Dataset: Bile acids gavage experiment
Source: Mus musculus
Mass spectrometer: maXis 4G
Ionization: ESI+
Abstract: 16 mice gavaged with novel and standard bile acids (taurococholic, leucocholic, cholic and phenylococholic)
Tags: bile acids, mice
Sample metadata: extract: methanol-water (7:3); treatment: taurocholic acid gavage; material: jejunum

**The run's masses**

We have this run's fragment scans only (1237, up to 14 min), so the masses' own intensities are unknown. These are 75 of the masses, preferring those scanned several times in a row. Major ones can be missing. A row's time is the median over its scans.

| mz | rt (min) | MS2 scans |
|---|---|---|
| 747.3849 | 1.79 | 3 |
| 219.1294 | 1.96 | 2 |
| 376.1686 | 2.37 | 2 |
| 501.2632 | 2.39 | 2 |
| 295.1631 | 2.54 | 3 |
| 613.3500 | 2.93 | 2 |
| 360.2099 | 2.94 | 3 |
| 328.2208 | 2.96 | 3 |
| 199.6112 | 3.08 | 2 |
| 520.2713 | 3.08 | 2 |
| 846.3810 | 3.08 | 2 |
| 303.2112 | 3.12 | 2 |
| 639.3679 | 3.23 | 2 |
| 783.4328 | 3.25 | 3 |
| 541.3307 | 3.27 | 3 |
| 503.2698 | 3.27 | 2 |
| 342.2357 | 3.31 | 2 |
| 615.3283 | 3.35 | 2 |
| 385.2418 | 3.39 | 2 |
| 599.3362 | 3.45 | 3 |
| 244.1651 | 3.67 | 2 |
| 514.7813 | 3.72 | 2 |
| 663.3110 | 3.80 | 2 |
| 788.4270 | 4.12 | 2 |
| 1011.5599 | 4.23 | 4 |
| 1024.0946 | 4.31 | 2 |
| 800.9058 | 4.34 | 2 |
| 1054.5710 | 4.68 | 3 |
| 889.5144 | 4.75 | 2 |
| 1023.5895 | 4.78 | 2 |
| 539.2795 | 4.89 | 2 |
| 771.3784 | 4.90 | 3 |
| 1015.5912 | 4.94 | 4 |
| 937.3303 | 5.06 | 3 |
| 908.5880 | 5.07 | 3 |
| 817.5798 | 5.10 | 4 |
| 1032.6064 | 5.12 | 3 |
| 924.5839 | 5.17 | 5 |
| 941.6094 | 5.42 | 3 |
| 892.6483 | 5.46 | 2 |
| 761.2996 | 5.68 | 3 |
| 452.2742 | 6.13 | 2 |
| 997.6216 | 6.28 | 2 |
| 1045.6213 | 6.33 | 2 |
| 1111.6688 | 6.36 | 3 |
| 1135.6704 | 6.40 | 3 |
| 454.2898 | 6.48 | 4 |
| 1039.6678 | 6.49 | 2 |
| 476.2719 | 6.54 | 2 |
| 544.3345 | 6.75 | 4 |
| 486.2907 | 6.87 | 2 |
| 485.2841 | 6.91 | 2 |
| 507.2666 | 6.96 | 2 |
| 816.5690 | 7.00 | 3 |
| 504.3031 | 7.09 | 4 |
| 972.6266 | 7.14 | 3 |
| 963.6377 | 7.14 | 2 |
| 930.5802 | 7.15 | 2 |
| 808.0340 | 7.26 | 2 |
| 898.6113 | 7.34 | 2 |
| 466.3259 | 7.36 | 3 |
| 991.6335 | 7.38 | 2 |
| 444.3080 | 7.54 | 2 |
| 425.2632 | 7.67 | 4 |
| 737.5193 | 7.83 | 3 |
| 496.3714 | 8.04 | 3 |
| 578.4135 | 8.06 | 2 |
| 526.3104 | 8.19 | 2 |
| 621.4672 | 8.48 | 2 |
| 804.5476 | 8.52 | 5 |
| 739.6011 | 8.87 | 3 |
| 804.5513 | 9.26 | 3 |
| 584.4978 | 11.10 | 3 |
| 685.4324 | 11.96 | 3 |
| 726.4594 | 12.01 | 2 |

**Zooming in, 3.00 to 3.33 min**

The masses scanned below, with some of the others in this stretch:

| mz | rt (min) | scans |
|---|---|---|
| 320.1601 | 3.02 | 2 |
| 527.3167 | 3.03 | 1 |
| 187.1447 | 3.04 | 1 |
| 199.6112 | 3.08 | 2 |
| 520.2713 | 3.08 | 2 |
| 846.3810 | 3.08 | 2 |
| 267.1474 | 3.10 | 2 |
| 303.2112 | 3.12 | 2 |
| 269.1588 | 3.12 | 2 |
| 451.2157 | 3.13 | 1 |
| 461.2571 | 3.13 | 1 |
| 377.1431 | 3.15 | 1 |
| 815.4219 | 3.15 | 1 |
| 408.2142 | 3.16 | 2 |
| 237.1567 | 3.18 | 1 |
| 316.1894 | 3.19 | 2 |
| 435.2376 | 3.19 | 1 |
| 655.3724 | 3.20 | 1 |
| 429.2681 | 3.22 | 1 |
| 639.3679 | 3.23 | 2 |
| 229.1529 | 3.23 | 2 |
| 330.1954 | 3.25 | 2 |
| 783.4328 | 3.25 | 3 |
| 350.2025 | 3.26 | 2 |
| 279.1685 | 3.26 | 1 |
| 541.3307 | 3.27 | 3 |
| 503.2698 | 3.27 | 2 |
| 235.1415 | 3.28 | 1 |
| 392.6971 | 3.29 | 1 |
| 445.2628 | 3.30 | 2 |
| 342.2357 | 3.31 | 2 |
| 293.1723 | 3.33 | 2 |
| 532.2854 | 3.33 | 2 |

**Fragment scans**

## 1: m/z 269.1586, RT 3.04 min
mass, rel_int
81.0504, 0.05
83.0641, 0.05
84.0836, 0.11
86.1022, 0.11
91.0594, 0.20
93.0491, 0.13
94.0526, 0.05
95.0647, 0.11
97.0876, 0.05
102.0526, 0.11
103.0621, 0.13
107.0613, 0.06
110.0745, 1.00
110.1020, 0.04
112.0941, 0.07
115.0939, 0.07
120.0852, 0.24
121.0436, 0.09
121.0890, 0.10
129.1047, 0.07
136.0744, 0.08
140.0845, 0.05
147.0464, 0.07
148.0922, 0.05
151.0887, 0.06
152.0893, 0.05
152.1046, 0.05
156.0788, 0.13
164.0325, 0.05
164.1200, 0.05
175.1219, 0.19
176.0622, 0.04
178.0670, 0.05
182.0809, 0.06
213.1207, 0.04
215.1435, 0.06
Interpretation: Best ion formula, uncertain: C12H21N4O3+. This scan alone may not settle the call. Some main peaks are unassigned, so the spectrum may be mixed.

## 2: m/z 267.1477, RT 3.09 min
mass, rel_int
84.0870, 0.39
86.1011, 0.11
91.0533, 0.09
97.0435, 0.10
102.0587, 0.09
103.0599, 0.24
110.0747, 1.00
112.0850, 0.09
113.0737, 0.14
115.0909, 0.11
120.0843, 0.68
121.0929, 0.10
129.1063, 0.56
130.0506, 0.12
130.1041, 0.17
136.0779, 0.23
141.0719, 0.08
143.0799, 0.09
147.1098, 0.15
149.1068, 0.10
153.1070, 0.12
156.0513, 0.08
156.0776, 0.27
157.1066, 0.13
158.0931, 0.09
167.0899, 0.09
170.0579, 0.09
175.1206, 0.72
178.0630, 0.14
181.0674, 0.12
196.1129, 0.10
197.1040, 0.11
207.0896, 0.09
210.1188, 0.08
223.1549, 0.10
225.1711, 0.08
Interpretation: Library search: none. Formula: undetermined. By mass alone: 149.1068 C9H13N2+, 130.0506 C5H8NO3+.

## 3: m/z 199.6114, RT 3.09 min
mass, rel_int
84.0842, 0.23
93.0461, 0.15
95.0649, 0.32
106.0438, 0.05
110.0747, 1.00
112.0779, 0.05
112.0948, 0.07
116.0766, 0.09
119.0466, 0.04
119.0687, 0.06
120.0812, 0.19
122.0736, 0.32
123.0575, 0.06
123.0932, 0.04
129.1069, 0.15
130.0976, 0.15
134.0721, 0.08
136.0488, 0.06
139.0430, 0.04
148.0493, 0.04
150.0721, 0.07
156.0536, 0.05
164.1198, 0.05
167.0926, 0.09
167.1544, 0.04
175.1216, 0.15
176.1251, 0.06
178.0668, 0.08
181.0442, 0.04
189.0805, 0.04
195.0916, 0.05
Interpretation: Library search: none. Formula: undetermined.

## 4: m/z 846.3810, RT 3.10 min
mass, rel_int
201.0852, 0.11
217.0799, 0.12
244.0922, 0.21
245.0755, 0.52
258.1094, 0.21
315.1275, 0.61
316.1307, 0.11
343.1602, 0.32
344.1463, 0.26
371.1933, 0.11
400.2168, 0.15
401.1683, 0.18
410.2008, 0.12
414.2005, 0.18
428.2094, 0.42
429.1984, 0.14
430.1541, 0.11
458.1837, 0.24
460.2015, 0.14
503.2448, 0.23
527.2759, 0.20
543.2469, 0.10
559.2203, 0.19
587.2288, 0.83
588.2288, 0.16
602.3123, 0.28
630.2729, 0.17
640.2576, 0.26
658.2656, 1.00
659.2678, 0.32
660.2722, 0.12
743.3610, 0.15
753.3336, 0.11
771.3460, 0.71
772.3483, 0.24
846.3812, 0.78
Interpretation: Best ion formula, uncertain: C34H56N9O16+.
Peak formulas, by exact mass:
- 244.0922 C9H14N3O5+
- 527.2759 C29H39N2O7+
- 743.3610 C31H51N8O13+ (loss of C3H5NO3)
- 753.3336 C33H49N6O14+ (loss of CH7N3O2)
- 846.3812 precursor

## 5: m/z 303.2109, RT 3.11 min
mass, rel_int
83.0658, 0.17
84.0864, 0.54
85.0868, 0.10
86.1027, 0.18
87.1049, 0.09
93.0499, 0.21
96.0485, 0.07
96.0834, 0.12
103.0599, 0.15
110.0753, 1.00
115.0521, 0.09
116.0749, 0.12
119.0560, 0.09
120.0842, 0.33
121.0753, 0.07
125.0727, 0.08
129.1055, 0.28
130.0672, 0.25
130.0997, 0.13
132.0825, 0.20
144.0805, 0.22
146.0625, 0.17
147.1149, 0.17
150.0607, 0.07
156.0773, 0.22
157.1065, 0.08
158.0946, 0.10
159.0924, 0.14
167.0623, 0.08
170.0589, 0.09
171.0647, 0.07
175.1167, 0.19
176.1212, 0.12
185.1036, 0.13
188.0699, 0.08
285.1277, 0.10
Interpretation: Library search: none. Formula: undetermined.

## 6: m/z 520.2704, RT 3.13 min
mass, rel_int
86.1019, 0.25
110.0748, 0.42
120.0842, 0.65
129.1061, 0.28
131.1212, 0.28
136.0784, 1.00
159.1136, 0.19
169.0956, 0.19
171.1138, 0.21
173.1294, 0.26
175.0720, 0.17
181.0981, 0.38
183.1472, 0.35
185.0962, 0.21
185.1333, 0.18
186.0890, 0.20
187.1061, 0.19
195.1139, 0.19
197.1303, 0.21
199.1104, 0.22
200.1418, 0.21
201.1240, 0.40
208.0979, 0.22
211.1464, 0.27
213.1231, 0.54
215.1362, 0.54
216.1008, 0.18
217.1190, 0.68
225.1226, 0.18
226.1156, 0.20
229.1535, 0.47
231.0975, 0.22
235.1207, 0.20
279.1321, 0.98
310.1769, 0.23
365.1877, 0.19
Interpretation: Best ion formula, uncertain: C25H38N5O7+. This scan alone may not settle the call.
Peak formulas, by exact mass:
- 159.1136 C7H15N2O2+
- 169.0956 C6H11N5O+•
- 171.1138 C8H15N2O2+
- 173.1294 C8H17N2O2+
- 175.0720 C6H11N2O4+
- 181.0981 C9H13N2O2+
- 185.0962 C13H13O+
- 185.1333 C14H17+
- 195.1139 C10H15N2O2+
- 199.1104 C12H13N3+•
- 201.1240 C9H17N2O3+
- 208.0979 C11H14NO3+
- 213.1231 C10H17N2O3+
- 216.1008 C11H12N4O+•
- 217.1190 C9H17N2O4+
- 225.1226 C11H17N2O3+
- 226.1156 C5H16N5O5+
- 231.0975 C9H15N2O5+
- 235.1207 C13H17NO3+•
- 310.1769 C15H24N3O4+
- 365.1877 C22H25N2O3+

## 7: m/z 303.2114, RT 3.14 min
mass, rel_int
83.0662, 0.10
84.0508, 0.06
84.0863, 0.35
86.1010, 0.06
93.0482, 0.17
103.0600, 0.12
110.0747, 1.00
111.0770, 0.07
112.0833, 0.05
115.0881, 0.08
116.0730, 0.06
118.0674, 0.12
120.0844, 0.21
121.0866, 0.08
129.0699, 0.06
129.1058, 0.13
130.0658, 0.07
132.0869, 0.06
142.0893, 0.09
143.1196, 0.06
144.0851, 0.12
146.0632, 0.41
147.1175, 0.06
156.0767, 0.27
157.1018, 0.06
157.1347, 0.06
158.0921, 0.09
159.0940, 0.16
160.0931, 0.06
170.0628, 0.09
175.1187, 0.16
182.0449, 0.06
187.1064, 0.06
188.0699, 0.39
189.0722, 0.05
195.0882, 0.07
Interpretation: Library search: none. Formula: undetermined. By mass alone: 157.1018 C12H13+, 147.1175 C11H15+, 129.0699 C10H9+.

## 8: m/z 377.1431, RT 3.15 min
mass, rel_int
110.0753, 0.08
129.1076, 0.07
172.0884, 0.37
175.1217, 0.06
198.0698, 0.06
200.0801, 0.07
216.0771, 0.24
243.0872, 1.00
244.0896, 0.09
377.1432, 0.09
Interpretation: [M+H]+ of C17H20N4O6: Riboflavin, Cc1cc2nc3c(=O)[nH]c(=O)nc-3n(CC(O)C(O)C(O)CO)c2cc1C. Likely class: Pteridines and derivatives.
Peak formulas, by exact mass:
- 172.0884 C12H12O+•
- 216.0771 C11H10N3O2+ (loss of C6H11NO4)
- 377.1432 precursor
Chance of each structure for C17H20N4O6 [M+H]+:
- Riboflavin, Cc1cc2nc3c(=O)[nH]c(=O)nc-3n(CC(O)C(O)C(O)CO)c2cc1C, p=0.91
- other, p=0.09

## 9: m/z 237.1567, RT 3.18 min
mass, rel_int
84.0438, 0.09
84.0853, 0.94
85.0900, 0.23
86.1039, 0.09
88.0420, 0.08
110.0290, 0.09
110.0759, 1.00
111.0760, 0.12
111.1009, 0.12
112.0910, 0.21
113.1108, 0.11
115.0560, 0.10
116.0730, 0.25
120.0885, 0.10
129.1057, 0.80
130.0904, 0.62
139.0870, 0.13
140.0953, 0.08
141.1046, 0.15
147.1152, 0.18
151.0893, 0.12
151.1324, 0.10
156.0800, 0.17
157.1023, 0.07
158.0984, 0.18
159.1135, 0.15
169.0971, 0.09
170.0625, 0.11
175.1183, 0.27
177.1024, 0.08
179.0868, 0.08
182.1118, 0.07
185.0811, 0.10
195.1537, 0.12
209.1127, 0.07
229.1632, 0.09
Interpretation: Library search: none. Formula: undetermined. By mass alone: 84.0438 C4H6NO+.

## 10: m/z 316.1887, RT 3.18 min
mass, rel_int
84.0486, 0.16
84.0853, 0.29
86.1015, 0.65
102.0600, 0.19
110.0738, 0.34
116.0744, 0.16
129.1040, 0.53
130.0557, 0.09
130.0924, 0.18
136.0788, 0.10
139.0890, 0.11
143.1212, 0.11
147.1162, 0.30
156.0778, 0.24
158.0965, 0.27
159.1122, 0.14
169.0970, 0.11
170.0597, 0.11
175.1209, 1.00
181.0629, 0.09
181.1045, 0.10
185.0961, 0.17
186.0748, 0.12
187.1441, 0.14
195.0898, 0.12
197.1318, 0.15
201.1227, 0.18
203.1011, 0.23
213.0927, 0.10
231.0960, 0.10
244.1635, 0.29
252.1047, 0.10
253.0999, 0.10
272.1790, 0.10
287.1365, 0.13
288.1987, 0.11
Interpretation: Best ion formula, uncertain: C19H26NO3+. The call may need more than this one scan. Some main peaks are unassigned, so the spectrum may be mixed.

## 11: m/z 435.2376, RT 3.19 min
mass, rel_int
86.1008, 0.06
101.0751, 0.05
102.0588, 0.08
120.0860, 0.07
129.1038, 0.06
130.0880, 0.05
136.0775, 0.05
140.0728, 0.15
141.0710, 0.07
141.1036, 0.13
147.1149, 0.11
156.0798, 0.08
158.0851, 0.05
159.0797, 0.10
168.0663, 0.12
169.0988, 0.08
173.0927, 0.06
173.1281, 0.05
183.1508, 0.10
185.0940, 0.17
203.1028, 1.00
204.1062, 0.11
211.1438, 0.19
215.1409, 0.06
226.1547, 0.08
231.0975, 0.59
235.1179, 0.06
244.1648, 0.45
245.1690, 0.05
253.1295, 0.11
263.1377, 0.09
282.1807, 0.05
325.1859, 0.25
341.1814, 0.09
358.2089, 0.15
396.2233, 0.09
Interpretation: Likely magnesium adduct ion: MgC15H38N3O8Na+.

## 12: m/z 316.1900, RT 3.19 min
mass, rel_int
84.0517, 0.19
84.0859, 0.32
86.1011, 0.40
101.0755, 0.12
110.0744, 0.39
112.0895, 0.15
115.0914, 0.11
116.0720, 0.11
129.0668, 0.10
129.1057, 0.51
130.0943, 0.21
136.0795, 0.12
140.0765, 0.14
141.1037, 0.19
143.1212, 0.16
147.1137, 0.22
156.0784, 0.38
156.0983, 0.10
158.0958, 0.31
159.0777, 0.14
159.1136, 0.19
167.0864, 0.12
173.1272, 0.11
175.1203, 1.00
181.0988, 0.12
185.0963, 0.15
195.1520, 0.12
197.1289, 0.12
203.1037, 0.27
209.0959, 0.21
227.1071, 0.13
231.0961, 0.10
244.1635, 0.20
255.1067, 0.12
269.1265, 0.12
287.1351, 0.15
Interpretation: Best ion formula, uncertain: C19H26NO3+. The call may need more than this one scan. Some main peaks are unassigned, so the spectrum may be mixed.

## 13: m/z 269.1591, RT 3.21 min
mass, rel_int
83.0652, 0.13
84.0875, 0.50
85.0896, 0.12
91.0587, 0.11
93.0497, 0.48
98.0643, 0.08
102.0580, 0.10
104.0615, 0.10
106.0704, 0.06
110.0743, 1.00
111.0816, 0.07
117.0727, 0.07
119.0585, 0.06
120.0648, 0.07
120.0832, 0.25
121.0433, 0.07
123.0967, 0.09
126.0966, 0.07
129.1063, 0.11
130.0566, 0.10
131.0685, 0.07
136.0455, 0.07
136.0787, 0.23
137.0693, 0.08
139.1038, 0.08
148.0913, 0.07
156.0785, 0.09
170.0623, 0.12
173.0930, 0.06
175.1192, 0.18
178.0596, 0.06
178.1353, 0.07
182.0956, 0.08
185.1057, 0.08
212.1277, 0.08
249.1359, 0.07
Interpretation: Best ion formula, uncertain: C12H21N4O3+. This scan alone may not settle the call. Some main peaks are unassigned, so the spectrum may be mixed.

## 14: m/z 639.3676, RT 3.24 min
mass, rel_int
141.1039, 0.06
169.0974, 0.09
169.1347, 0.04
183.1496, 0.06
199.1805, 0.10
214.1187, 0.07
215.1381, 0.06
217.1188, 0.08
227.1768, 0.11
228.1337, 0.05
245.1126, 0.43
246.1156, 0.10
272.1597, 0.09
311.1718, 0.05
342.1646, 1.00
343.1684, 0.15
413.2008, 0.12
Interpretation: C30H51N6O9+; most likely C30H50N6O9 as [M+H]+. No structure assigned. Likely class: Polypeptides.
Peak formulas, by exact mass:
- 169.0974 C8H13N2O2+
- 183.1496 C10H19N2O+
- 199.1805 C11H23N2O+
- 214.1187 C9H16N3O3+
- 228.1337 C10H18N3O3+
- 245.1126 C10H17N2O5+
- 413.2008 C13H29N6O9+

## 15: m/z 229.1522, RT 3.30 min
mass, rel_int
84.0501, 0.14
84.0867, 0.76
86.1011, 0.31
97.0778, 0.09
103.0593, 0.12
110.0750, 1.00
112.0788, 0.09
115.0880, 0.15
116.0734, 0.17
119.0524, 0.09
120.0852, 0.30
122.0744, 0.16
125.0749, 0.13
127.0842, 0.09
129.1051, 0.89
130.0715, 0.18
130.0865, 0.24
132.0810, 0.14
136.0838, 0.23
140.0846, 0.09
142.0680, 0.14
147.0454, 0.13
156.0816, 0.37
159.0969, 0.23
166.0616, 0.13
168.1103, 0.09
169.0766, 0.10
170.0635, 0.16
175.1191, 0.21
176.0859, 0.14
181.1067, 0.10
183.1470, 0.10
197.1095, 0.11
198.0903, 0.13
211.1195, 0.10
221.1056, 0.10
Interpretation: Best ion formula, uncertain: C11H21N2O3+. Possibly formed in the source. Some main peaks are unassigned, so the spectrum may be mixed.

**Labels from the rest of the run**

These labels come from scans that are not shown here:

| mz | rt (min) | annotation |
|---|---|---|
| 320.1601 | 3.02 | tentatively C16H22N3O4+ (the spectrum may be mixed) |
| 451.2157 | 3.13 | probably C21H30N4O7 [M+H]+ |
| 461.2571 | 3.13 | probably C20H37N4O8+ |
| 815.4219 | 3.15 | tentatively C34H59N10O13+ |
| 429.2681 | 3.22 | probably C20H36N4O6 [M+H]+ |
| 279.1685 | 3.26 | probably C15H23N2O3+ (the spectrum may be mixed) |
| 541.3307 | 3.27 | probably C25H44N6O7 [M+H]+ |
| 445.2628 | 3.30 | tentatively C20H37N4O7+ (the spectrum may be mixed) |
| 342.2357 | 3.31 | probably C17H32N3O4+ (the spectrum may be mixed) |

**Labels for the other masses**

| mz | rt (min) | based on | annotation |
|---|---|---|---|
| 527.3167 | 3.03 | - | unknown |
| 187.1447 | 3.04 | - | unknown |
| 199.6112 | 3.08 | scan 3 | unknown |
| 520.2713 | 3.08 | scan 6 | tentatively C25H38N5O7+ |
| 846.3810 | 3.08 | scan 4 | tentatively C34H56N9O16+ |
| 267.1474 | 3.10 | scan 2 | unknown |
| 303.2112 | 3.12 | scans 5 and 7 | unknown |
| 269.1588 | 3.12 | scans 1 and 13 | tentatively C12H21N4O3+ (the spectrum may be mixed) |
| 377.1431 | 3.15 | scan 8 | Riboflavin, C17H20N4O6 [M+H]+ |
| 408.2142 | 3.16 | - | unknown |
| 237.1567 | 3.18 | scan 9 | unknown |
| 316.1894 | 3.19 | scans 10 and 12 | tentatively C19H26NO3+ (the spectrum may be mixed) |
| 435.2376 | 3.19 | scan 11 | probably a magnesium adduct ion |
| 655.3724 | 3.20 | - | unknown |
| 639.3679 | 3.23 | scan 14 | probably C30H50N6O9 [M+H]+ |
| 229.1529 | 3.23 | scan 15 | tentatively C11H21N2O3+ (the spectrum may be mixed) |
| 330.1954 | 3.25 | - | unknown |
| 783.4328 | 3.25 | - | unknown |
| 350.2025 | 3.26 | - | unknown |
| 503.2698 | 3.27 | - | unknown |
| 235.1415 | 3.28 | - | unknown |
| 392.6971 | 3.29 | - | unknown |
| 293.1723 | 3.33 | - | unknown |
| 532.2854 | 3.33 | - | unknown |